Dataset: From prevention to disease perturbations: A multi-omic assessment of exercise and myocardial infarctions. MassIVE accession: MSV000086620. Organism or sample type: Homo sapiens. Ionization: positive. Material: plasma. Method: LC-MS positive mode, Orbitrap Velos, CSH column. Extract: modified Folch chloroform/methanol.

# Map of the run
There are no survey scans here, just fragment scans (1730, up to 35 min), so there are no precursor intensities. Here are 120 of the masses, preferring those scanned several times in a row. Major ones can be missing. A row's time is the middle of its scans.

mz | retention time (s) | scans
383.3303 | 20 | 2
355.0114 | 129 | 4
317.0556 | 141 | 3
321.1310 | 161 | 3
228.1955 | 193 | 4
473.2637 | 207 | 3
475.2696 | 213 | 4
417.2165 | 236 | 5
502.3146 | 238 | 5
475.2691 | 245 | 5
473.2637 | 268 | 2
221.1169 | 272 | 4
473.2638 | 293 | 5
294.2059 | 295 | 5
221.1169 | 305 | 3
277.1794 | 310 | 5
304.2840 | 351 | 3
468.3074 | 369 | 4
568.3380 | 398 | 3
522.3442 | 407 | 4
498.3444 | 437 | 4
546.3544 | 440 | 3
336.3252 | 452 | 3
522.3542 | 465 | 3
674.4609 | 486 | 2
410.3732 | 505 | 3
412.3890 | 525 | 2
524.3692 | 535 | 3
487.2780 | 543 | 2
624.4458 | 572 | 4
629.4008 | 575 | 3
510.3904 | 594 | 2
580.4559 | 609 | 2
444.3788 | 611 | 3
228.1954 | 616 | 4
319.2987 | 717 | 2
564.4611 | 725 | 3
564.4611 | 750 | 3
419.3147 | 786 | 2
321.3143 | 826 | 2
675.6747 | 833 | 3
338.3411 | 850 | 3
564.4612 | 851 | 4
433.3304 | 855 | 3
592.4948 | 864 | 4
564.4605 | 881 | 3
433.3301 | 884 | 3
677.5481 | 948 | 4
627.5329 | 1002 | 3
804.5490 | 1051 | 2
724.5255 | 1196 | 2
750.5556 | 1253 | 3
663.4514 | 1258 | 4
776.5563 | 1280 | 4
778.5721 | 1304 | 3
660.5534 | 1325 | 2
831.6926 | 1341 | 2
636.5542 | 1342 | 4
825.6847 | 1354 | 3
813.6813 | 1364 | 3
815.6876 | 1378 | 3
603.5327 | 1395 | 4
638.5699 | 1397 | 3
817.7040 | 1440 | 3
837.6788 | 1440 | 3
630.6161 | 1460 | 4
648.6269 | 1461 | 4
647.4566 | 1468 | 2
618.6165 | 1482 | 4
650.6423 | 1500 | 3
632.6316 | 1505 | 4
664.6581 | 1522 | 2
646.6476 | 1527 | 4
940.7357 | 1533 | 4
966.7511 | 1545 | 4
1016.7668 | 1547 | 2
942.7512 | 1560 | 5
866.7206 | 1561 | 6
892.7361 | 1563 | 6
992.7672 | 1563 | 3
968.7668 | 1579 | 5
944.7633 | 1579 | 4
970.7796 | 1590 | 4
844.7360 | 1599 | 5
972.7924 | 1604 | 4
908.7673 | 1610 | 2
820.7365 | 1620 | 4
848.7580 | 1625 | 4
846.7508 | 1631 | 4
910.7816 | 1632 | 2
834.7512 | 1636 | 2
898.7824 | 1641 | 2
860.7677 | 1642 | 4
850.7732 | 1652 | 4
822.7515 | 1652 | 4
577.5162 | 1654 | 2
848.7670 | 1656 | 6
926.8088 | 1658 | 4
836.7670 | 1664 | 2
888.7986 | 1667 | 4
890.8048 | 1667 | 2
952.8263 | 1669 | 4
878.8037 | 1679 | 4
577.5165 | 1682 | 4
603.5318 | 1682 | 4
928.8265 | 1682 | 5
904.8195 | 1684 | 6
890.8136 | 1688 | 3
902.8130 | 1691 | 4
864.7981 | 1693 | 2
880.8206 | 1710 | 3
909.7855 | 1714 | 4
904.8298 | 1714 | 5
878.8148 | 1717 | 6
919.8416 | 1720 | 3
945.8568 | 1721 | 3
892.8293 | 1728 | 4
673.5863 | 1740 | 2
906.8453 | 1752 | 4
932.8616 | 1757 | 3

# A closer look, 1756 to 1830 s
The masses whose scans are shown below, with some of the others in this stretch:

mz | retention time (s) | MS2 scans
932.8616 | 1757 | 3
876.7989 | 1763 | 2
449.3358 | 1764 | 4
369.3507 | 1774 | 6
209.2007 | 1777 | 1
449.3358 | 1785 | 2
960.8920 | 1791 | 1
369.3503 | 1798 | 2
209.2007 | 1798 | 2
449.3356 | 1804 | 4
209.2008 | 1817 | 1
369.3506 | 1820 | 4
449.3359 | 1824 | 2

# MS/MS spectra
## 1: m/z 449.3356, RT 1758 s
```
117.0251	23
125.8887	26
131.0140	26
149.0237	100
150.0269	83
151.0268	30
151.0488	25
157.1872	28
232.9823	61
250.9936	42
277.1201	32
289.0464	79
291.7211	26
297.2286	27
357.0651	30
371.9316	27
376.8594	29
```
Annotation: Ion formula probably C26H45N2O4+.

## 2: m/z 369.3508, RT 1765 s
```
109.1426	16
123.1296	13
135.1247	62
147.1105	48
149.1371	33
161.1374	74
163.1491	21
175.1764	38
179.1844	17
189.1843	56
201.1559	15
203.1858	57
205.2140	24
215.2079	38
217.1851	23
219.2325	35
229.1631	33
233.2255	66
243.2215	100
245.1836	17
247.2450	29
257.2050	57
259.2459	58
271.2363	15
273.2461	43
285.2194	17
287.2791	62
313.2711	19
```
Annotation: Ion formula C27H45+; adduct and structure open. A better scan would help confirm this. Much of the strong signal is not assigned to this ion.

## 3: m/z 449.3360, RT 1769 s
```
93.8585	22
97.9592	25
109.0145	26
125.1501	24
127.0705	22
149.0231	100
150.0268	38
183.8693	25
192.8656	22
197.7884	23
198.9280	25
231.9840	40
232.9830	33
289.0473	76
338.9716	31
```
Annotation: Ion formula probably C26H45N2O4+. A better scan would help confirm this.

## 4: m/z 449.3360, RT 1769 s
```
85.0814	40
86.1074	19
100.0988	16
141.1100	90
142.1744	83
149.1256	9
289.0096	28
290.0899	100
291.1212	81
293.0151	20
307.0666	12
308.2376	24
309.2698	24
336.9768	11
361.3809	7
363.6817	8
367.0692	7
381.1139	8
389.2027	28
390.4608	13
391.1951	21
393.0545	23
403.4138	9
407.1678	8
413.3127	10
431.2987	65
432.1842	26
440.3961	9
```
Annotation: Ion formula probably C26H45N2O4+. A better scan would help confirm this. Much of the strong signal is not assigned to this ion.

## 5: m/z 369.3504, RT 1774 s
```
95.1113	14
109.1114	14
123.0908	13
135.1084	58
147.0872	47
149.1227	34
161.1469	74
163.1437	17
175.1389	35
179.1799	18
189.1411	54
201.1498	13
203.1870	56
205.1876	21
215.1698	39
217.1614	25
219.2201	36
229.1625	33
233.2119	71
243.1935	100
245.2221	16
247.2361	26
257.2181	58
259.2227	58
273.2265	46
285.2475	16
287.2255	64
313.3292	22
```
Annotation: Ion formula C27H45+; adduct and structure open. A better scan would help confirm this. Much of the strong signal is not assigned to this ion.

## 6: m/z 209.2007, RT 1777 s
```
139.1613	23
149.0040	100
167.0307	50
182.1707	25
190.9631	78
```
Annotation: Ion formula C13H25N2+; adduct and structure open. A better scan would help confirm this. Much of the strong signal is not assigned to this ion.

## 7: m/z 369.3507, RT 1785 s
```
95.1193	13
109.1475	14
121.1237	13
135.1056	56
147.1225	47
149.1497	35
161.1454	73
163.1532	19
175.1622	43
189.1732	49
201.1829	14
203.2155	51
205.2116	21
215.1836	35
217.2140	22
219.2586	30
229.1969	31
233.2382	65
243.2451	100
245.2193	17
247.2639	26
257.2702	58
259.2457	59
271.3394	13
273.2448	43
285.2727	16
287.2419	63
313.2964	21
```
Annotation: Ion formula probably C27H45+. A better scan would help confirm this. Much of the strong signal is not assigned to this ion.

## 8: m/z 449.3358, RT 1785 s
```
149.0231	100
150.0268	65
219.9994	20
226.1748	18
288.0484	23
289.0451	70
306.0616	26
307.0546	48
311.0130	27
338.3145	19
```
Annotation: Ion formula probably C26H45N2O4+. A better scan would help confirm this.

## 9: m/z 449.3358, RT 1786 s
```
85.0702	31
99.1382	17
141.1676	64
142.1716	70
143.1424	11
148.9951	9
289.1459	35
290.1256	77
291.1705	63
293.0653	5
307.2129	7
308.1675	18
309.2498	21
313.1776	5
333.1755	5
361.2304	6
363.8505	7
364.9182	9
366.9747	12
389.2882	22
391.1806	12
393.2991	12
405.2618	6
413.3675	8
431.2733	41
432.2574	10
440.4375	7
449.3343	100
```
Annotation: Ion formula probably C26H45N2O4+. A better scan would help confirm this. Much of the strong signal is not assigned to this ion.

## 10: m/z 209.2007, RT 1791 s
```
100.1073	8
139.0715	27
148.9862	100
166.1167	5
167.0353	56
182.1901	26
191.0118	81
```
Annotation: Ion formula C13H25N2+; adduct and structure open. A better scan would help confirm this. Much of the strong signal is not assigned to this ion.

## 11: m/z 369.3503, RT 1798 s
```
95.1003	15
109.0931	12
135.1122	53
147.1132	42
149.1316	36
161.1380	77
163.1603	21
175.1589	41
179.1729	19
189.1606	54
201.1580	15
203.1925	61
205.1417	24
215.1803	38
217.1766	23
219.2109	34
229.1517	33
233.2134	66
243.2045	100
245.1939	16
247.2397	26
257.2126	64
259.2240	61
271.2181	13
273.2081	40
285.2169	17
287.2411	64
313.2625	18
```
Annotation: Ion formula probably C27H45+. A better scan would help confirm this. Much of the strong signal is not assigned to this ion.

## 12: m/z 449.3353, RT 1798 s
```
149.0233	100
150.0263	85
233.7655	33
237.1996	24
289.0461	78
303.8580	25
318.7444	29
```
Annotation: Ion formula probably C26H45N2O4+. A better scan would help confirm this.

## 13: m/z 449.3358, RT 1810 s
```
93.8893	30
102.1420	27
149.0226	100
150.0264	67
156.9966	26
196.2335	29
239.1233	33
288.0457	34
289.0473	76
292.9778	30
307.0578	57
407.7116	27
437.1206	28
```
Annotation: Ion formula probably C26H45N2O4+.

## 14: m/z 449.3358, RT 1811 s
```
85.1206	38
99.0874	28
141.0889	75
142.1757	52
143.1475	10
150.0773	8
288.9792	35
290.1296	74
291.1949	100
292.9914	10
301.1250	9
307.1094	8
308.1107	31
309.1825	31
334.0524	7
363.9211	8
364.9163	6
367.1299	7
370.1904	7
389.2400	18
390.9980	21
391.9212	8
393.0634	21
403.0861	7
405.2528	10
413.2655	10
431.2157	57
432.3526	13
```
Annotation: Ion formula probably C26H45N2O4+. Much of the strong signal is not assigned to this ion.

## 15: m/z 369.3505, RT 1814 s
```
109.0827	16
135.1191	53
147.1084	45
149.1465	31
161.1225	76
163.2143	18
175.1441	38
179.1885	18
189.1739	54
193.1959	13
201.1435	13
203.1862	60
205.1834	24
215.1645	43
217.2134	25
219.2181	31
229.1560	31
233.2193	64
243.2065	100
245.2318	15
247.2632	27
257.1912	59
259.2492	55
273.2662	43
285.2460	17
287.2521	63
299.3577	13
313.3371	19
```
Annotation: Ion formula C27H45+; adduct and structure open. A better scan would help confirm this. Much of the strong signal is not assigned to this ion.

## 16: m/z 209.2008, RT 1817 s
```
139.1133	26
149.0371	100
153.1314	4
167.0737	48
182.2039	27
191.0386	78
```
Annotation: Ion formula C13H25N2+; adduct and structure open. A better scan would help confirm this. Much of the strong signal is not assigned to this ion.

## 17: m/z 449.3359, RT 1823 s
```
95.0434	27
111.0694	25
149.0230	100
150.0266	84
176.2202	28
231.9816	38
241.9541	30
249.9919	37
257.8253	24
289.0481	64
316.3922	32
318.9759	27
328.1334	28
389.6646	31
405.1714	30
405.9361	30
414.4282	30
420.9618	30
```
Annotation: Ion formula probably C26H45N2O4+. A better scan would help confirm this.

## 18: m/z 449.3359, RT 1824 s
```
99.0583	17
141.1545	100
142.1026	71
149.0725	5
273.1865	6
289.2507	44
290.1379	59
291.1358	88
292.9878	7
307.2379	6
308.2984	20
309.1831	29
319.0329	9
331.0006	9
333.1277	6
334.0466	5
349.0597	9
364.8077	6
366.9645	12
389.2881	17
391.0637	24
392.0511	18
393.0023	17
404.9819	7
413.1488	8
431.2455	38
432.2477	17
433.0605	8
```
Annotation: Ion formula probably C26H45N2O4+. A better scan would help confirm this. Much of the strong signal is not assigned to this ion.

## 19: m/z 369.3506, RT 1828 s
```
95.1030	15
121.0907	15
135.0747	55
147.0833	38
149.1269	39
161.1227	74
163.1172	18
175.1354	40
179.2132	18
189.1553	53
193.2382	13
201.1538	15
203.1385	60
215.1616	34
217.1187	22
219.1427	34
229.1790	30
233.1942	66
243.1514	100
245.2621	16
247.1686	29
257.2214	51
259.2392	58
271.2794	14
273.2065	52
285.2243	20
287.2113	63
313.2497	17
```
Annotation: Ion formula C27H45+; adduct and structure open. A better scan would help confirm this. Much of the strong signal is not assigned to this ion.

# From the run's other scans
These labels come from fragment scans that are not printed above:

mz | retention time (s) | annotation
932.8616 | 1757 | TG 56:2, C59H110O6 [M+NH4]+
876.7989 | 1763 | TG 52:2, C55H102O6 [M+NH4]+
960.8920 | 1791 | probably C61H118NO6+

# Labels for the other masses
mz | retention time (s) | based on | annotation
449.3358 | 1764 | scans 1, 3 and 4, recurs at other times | tentatively C26H45N2O4+ (perhaps background, or a peak's tail)
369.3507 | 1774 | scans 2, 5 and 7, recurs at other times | probably C27H45+ (the spectrum may be mixed) (perhaps background, or a peak's tail)
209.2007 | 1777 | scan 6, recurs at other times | probably C13H25N2+ (the spectrum may be mixed) (perhaps background, or a peak's tail)
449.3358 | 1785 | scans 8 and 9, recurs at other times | tentatively C26H45N2O4+ (perhaps background, or a peak's tail)
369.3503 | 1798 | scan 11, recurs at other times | tentatively C27H45+ (the spectrum may be mixed) (perhaps background, or a peak's tail)
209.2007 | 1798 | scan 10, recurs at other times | probably C13H25N2+ (the spectrum may be mixed) (perhaps background, or a peak's tail)
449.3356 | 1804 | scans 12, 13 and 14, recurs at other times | tentatively C26H45N2O4+ (perhaps background, or a peak's tail)
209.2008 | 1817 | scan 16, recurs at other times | probably C13H25N2+ (the spectrum may be mixed) (perhaps background, or a peak's tail)
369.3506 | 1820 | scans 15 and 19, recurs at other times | probably C27H45+ (the spectrum may be mixed) (perhaps background, or a peak's tail)
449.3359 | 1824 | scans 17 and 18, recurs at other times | tentatively C26H45N2O4+ (perhaps background, or a peak's tail)